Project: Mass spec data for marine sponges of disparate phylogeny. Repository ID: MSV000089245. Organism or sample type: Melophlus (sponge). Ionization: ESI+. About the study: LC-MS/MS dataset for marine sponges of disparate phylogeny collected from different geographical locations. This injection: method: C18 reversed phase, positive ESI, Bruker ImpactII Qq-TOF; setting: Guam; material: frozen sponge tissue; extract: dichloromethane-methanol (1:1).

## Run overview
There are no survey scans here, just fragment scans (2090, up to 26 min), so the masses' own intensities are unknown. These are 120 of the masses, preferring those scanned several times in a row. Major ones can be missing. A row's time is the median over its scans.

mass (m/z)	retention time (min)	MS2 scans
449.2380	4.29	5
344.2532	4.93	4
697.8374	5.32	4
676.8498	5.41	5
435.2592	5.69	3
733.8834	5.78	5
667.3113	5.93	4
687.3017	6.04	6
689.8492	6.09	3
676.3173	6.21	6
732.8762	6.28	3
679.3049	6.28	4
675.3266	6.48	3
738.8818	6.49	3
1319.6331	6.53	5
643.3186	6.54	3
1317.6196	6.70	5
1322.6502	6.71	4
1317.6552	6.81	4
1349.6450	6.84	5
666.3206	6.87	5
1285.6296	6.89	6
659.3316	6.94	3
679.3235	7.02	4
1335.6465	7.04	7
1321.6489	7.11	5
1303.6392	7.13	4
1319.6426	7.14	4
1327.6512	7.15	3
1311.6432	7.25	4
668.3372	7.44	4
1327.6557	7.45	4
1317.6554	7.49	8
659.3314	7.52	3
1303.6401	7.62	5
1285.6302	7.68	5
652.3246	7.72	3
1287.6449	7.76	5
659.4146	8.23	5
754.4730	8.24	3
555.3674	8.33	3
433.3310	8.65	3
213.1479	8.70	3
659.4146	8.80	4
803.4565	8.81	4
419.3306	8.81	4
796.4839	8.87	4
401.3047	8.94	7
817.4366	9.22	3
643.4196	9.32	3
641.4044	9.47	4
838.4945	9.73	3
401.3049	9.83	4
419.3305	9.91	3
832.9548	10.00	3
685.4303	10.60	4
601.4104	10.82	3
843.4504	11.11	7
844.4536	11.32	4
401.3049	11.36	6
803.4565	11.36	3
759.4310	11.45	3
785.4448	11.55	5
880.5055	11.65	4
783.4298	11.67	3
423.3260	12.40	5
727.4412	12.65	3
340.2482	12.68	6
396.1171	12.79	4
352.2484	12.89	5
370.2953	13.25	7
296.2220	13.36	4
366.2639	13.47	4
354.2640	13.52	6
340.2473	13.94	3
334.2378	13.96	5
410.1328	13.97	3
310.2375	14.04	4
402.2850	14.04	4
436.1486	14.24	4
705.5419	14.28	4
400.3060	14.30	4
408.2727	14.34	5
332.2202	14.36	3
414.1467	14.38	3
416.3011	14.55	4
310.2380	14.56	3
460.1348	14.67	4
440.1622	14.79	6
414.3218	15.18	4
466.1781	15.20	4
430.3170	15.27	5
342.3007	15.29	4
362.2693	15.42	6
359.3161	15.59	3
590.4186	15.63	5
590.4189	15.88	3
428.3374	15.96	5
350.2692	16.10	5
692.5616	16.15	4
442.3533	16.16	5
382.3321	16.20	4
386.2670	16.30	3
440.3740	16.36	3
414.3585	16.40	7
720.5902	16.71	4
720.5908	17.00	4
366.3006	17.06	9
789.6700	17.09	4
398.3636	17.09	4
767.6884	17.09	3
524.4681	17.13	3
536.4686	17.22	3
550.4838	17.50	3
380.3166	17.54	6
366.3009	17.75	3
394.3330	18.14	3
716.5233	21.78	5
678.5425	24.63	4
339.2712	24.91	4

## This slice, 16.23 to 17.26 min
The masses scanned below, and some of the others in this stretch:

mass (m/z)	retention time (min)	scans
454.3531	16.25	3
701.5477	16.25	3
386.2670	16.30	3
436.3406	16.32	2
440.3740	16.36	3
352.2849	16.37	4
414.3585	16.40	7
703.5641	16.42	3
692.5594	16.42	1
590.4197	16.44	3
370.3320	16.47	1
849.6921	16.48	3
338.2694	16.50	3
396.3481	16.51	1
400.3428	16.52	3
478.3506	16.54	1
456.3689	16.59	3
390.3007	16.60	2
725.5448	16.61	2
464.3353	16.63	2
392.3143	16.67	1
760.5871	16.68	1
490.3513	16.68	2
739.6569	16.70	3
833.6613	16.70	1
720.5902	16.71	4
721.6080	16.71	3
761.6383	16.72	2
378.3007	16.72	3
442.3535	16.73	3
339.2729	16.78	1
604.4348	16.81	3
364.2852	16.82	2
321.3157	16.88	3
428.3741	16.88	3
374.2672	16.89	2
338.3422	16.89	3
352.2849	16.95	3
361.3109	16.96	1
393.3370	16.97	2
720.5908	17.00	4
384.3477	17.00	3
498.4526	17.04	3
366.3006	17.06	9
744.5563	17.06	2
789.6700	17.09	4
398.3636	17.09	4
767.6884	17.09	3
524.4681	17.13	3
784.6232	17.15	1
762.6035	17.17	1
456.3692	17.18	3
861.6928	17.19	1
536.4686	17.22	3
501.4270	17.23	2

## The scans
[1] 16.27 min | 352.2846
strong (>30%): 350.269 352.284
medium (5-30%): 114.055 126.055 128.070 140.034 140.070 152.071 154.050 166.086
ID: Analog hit: a known compound | CCCCCCCCCCCCCCCC(=O)c1c(O)c(C)n(C)c1O | [M+H]+ | delta -14.0157 | -CH2. So [M+H]+ of C21H37NO3. The formula is firmer than the structure.
Fragment ions: 114.055 = C5H8NO2+; 128.070 = C6H10NO2+; 140.070 = C7H10NO2+; 152.071 = C8H10NO2+; 166.086 = C9H12NO2+ (loss of C12H26O); 352.284 = precursor

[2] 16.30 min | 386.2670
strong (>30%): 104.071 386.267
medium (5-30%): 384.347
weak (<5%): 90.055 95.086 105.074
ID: Ion formula probably C22H37NNaO3+. This ion alone may not settle the call. Estimated probability 0.84.
Fragment ions: 104.071 = C4H10NO2+; 386.267 = precursor

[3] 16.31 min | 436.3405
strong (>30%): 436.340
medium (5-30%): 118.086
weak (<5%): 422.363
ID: Ion C24H47NNaO4+, likely [M+Na]+ of C24H47NO4; structure open. This ion alone may not settle the call. Estimated probability 0.82.
Fragment ions: 118.086 = C5H12NO2+; 436.340 = precursor

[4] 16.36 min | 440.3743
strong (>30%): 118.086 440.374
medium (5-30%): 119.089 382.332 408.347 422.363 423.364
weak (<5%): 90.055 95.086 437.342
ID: Ion formula probably C26H50NO4+. Estimated probability 0.84. Likely class: Carboxylic acids and derivatives.
Fragment ions: 90.055 = C3H8NO2+; 95.086 = C7H11+; 118.086 = C5H12NO2+; 382.332 = C23H44NO3+ (loss of C3H6O); 408.347 = C25H46NO3+ (loss of CH4O); 422.363 = C26H48NO3+ (loss of H2O); 440.374 = precursor

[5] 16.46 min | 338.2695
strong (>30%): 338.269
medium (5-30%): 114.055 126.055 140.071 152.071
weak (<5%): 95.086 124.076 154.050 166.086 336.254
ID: Level 2: C20H35NO3 | [M+H]+ | CCCCCCCCCCCCCC(=O)c1c(O)c(C)n(C)c1O The spectrum does not place double bonds or branches.
Fragment ions: 95.086 = C7H11+; 114.055 = C5H8NO2+; 124.076 = C7H10NO+; 140.071 = C7H10NO2+ (loss of C13H26O); 152.071 = C8H10NO2+ (loss of C12H26O); 154.050 = C7H8NO3+ (loss of C13H28); 166.086 = C9H12NO2+ (loss of C11H24O); 338.269 = precursor

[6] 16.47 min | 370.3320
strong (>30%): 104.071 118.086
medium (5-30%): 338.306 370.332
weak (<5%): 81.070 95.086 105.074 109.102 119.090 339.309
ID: Level 3: related to FA 18:1 amide of valine, with -C (-12.0000 Da). That gives C22H43NO3 ([M+H]+). The scaffold is a hypothesis.
Fragment ions: 81.070 = C6H9+; 95.086 = C7H11+; 104.071 = C4H10NO2+; 109.102 = C8H13+; 118.086 = C5H12NO2+; 370.332 = precursor

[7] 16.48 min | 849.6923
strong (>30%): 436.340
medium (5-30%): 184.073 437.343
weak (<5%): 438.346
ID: Ion formula probably C48H94N2NaO8+. This ion alone may not settle the call. Estimated probability 0.61.

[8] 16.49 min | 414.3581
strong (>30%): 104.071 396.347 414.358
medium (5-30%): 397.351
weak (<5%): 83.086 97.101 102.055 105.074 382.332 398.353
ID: Appears at about the same time as scan 3, and the two masses fit one molecule, C24H47NO4, as [M+Na]+ there and [M+H]+ here. The ion is then C24H48NO4+.
Fragment ions: 104.071 = C4H10NO2+; 396.347 = C24H46NO3+ (loss of H2O); 414.358 = precursor

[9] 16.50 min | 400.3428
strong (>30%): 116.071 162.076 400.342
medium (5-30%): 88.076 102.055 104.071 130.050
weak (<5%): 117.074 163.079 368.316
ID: The ion is C23H46NO4+. Estimated probability 0.99. Likely class: Carboxylic acids and derivatives.
Fragment ions: 88.076 = C4H10NO+; 102.055 = C4H8NO2+; 104.071 = C4H10NO2+; 116.071 = C5H10NO2+; 130.050 = C5H8NO3+; 162.076 = C6H12NO4+; 368.316 = C22H42NO3+ (loss of CH4O); 400.342 = precursor

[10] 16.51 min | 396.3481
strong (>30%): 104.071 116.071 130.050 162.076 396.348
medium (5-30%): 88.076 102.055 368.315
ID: Losses from the precursor: C2H4 to 368.315. Small ions: 116.071 C5H10NO2+, 104.071 C4H10NO2+, 102.055 C4H8NO2+, 88.076 C4H10NO+.

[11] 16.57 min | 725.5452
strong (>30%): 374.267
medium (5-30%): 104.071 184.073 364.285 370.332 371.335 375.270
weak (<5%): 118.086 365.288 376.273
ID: The ion is C40H79NaO7P+. This ion alone may not settle the call.

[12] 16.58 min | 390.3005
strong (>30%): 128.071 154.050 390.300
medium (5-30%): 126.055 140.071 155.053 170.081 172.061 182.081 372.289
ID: The ion is C24H40NO3+. Estimated probability 0.99.
Fragment ions: 128.071 = C6H10NO2+; 140.071 = C7H10NO2+; 154.050 = C7H8NO3+; 170.081 = C8H12NO3+; 182.081 = C9H12NO3+; 372.289 = C24H38NO2+ (loss of H2O); 390.300 = precursor

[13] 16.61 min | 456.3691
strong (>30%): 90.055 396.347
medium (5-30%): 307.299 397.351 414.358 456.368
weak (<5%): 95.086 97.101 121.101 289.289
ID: Ion formula probably C26H50NO5+. A better scan would help confirm this. Estimated probability 0.75.
Fragment ions: 90.055 = C3H8NO2+; 97.101 = C7H13+; 121.101 = C9H13+; 307.299 = C21H39O+ (loss of C5H11NO4); 396.347 = C24H46NO3+ (loss of C2H4O2); 414.358 = C24H48NO4+ (loss of C2H2O); 456.368 = precursor

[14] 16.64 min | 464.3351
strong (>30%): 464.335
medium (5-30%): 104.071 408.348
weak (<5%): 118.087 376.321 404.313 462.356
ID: Ion formula probably C25H47NNaO5+. This ion alone may not settle the call. Estimated probability 0.81.
Fragment ions: 104.071 = C4H10NO2+; 118.087 = C5H12NO2+; 404.313 = C23H43NNaO3+ (loss of C2H4O2); 464.335 = precursor

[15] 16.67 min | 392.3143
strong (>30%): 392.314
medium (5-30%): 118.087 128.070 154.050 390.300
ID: Ion formula probably C22H43NNaO3+. This ion alone may not settle the call. Estimated probability 0.81.
Fragment ions: 118.087 = C5H12NO2+; 128.070 = C6H10NO2+; 392.314 = precursor

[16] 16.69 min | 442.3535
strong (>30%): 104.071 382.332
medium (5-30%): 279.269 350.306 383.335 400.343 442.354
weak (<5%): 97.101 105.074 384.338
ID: Ion C25H48NO5+, likely [M+H]+ of C25H47NO5; structure open. Estimated probability 0.70. Likely class: Carboxylic acids and derivatives.
Fragment ions: 104.071 = C4H10NO2+; 279.269 = C19H35O+ (loss of C6H13NO4); 350.306 = C22H40NO2+ (loss of C3H8O3); 382.332 = C23H44NO3+ (loss of C2H4O2); 400.343 = C23H46NO4+ (loss of C2H2O); 442.354 = precursor

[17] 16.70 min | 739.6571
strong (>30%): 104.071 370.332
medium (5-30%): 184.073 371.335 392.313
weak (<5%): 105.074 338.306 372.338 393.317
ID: The ion is C44H87N2O6+. Estimated probability 0.97.
Fragment ions: 104.071 = C4H10NO2+; 370.332 = C22H44NO3+; 392.313 = C24H42NO3+

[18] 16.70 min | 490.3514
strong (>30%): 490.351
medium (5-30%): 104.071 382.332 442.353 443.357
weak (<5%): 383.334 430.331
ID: Losses from the precursor: C2H4O2 to 430.331. Small ions: 104.071 C4H10NO2+.

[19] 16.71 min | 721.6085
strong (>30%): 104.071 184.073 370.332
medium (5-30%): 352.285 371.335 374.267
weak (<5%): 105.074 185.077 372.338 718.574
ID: Small ions: 104.071 C4H10NO2+. Formula candidates: C43H81N2O6+ 0.12.

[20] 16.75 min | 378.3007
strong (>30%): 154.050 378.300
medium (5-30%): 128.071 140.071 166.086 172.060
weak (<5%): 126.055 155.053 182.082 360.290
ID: The ion is C23H40NO3+. Estimated probability 0.99.
Fragment ions: 128.071 = C6H10NO2+; 140.071 = C7H10NO2+; 154.050 = C7H8NO3+; 166.086 = C9H12NO2+; 182.082 = C9H12NO3+ (loss of C14H28); 360.290 = C23H38NO2+ (loss of H2O); 378.300 = precursor

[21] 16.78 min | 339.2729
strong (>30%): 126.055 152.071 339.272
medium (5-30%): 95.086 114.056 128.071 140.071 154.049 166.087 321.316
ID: Small ions: 114.056 C5H8NO2+, 95.086 C7H11+. Formula candidates: C18H35N4O2+ 0.13.

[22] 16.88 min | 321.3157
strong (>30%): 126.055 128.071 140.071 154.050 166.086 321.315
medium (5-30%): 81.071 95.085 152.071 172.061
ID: Ion formula probably C22H41O+. This ion alone may not settle the call. Some main peaks are unassigned, so the spectrum may be mixed.

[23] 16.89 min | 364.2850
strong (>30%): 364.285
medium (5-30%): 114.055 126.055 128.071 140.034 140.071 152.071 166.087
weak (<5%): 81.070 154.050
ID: Ion C22H38NO3+, likely [M+H]+ of C22H37NO3; structure open. Estimated probability 0.78.
Fragment ions: 81.070 = C6H9+; 114.055 = C5H8NO2+; 128.071 = C6H10NO2+; 140.034 = C6H6NO3+; 140.071 = C7H10NO2+; 152.071 = C8H10NO2+; 154.050 = C7H8NO3+; 166.087 = C9H12NO2+ (loss of C13H26O); 364.285 = precursor

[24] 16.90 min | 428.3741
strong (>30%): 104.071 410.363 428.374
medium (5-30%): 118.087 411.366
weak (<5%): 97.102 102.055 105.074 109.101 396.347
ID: The ion is C25H50NO4+. Estimated probability 1.00.
Fragment ions: 104.071 = C4H10NO2+; 118.087 = C5H12NO2+; 396.347 = C24H46NO3+ (loss of CH4O); 410.363 = C25H48NO3+ (loss of H2O); 428.374 = precursor

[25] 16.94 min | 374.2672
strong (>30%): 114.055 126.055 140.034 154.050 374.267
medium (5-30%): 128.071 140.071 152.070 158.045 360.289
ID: Ion C21H37NNaO3+, likely [M+Na]+ of C21H37NO3; structure open. This ion alone may not settle the call. Estimated probability 0.93.
Fragment ions: 114.055 = C5H8NO2+; 128.071 = C6H10NO2+; 140.034 = C6H6NO3+; 140.071 = C7H10NO2+; 152.070 = C8H10NO2+; 154.050 = C7H8NO3+; 374.267 = precursor

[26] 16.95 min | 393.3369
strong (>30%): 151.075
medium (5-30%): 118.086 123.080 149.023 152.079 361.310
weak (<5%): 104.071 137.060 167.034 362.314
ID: Ion formula probably C25H45O3+. Estimated probability 0.61.
Fragment ions: 123.080 = C8H11O+; 137.060 = C8H9O2+; 151.075 = C9H11O2+; 361.310 = C24H41O2+ (loss of CH4O)

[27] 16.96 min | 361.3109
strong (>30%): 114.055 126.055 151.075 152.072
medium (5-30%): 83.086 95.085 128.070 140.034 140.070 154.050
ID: Small ions: 140.034 C6H6NO3+, 114.055 C5H8NO2+, 95.085 C7H11+, 83.086 C6H11+.

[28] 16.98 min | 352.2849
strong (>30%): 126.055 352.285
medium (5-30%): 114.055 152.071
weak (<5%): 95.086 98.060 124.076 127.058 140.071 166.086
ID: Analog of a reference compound (CCCCCCCCCCCCCC(=O)c1c(O)c(C)n(C)c1O); mass difference +14.0157, +CH2. So [M+H]+ of C21H37NO3. Suggests one more CH2 (methylated form or homolog).
Fragment ions: 95.086 = C7H11+; 98.060 = C5H8NO+; 114.055 = C5H8NO2+; 124.076 = C7H10NO+; 140.071 = C7H10NO2+; 152.071 = C8H10NO2+; 166.086 = C9H12NO2+ (loss of C12H26O); 352.285 = precursor

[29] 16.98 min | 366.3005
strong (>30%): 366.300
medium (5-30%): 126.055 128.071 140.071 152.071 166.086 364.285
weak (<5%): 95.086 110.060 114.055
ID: C22H39NO3, [M+H]+, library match (level 2). SMILES C(CCCCCCCCCCCC)CCC(=O)c1c(O)c(C)n(C)c1O Branching and double-bond position are not determined by this spectrum.
Fragment ions: 95.086 = C7H11+; 110.060 = C6H8NO+; 114.055 = C5H8NO2+; 128.071 = C6H10NO2+; 140.071 = C7H10NO2+; 152.071 = C8H10NO2+; 166.086 = C9H12NO2+; 366.300 = precursor

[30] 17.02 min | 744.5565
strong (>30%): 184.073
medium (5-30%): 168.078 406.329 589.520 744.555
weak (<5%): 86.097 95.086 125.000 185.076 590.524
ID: The ion is C41H79NO8P+. Estimated probability 1.00. Likely class: Glycerophospholipids.
Fragment ions: 168.078 = C5H15NO3P+; 184.073 = C5H15NO4P+; 406.329 = C25H44NO3+; 589.520 = C38H69O4+ (loss of C3H10NO4P); 744.555 = precursor

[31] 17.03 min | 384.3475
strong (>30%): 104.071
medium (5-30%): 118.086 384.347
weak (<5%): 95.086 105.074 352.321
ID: Likely N-Stearoyl valine, CCCCCCCCCCCCCCCCCC(=O)NC(C(=O)O)C(C)C or a close isomer (C23H45NO3, [M+H]+). Estimated probability 0.76. Likely class: Carboxylic acids and derivatives.
Fragment ions: 104.071 = C4H10NO2+; 118.086 = C5H12NO2+; 384.347 = precursor

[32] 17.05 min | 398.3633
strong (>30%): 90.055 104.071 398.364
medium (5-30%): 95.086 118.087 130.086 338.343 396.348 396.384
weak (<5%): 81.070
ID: Ion C24H48NO3+, likely [M+H]+ of C24H47NO3; structure open. Estimated probability 0.98. Likely class: Carboxylic acids and derivatives.
Fragment ions: 81.070 = C6H9+; 90.055 = C3H8NO2+; 95.086 = C7H11+; 104.071 = C4H10NO2+; 118.087 = C5H12NO2+; 130.086 = C6H12NO2+; 338.343 = C22H44NO+ (loss of C2H4O2); 398.364 = precursor

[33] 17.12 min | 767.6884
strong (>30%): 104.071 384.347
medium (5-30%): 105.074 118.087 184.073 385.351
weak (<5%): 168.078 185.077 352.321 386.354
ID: Ion formula probably C46H91N2O6+. Estimated probability 0.84.
Fragment ions: 104.071 = C4H10NO2+; 118.087 = C5H12NO2+; 384.347 = C23H46NO3+

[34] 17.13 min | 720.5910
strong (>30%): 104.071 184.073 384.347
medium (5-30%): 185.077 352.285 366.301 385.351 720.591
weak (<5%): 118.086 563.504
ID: Level 3: PC O-32:0 | C40H82NO7P | [M+H]+.
Fragment ions: 104.071 = C4H10NO2+; 118.086 = C5H12NO2+; 184.073 = C5H15NO4P+; 352.285 = C21H38NO3+; 366.301 = C22H40NO3+; 384.347 = C23H46NO3+; 720.591 = precursor

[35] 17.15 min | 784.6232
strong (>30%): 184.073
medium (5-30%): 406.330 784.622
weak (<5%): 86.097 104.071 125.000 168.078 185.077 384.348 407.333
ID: The ion is C45H87NO7P+. Estimated probability 0.91.
Fragment ions: 184.073 = C5H15NO4P+; 406.330 = C25H44NO3+; 784.622 = precursor

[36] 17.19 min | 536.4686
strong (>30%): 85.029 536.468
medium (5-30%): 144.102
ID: A weak lead: CAR 26:2, C33H61NO4, [M+H]+. A better scan would help confirm this. Estimated probability 0.55.
Fragment ions: 85.029 = C4H5O2+; 144.102 = C7H14NO2+; 536.468 = precursor

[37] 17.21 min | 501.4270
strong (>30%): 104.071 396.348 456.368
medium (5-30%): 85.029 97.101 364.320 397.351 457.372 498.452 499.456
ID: Losses from the precursor: C2H7N to 456.368. Small ions: 104.071 C4H10NO2+, 97.101 C7H13+, 85.029 C4H5O2+. Formula candidates: C28H57N2O5+ 0.14.

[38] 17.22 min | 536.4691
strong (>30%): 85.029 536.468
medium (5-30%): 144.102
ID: A weak lead: CAR 26:2, C33H61NO4, [M+H]+. A better scan would help confirm this. Estimated probability 0.55.
Fragment ions: 85.029 = C4H5O2+; 144.102 = C7H14NO2+; 536.468 = precursor

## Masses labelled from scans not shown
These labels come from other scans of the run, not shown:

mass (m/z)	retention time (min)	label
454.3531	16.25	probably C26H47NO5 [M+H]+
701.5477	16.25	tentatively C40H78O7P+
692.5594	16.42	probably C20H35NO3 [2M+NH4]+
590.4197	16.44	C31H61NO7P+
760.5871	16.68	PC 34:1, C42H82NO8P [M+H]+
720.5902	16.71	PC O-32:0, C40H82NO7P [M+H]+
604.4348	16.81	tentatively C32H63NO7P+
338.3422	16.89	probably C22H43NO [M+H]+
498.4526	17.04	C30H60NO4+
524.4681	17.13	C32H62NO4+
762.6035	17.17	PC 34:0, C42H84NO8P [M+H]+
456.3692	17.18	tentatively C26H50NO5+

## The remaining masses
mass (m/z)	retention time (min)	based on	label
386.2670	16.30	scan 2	tentatively C22H37NNaO3+
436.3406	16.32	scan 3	probably C24H47NO4 [M+Na]+
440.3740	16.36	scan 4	tentatively C26H50NO4+
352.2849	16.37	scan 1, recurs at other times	probably C21H37NO3 [M+H]+ (perhaps background, or a peak's tail)
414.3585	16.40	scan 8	C24H48NO4+
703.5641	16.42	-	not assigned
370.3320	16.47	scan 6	probably C22H43NO3 [M+H]+
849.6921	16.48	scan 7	tentatively C48H94N2NaO8+
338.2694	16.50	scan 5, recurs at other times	putatively CCCCCCCCCCCCCC(=O)c1c(O)c(C)n(C)c1O or an isomer, C20H35NO3 [M+H]+ (perhaps background, or a peak's tail)
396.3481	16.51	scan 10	not assigned
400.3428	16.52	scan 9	C23H46NO4+
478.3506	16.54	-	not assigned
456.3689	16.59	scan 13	tentatively C26H50NO5+
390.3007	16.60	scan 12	C24H40NO3+
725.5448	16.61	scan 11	probably C40H79NaO7P+
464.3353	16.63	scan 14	tentatively C25H47NNaO5+
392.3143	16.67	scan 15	tentatively C22H43NNaO3+
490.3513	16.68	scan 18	not assigned
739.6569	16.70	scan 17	C44H87N2O6+
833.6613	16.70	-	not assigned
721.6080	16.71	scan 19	not assigned
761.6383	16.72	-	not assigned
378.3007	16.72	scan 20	C23H40NO3+
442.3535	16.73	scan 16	probably C25H47NO5 [M+H]+
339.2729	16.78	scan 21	not assigned
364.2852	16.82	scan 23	probably C22H37NO3 [M+H]+
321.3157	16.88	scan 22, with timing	probably [M+H-NH3]+ of the molecule that gives 338.3422 (C22H43NO)
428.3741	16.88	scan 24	C25H50NO4+
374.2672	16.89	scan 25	probably C21H37NO3 [M+Na]+
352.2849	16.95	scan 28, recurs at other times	probably C21H37NO3 [M+H]+ (perhaps background, or a peak's tail)
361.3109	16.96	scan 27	not assigned
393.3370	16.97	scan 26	tentatively C25H45O3+
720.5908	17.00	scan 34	PC O-32:0, C40H82NO7P [M+H]+
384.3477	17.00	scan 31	likely N-Stearoyl valine or an isomer, C23H45NO3 [M+H]+
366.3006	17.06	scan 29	putatively CCCCCCCCCCCCCCCC(=O)c1c(O)c(C)n(C)c1O or an isomer, C22H39NO3 [M+H]+
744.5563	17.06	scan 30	C41H79NO8P+
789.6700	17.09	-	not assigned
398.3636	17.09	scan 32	probably C24H47NO3 [M+H]+
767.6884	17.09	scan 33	tentatively C46H91N2O6+
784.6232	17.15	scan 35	C45H87NO7P+
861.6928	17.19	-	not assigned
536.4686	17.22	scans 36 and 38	tentatively CAR 26:2, C33H61NO4 [M+H]+
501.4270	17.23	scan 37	not assigned

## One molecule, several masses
- At 16.89 min, 2 masses probably come from one molecule, C22H43NO: 338.3422 [M+H]+ and 321.3157 [M+H-NH3]+.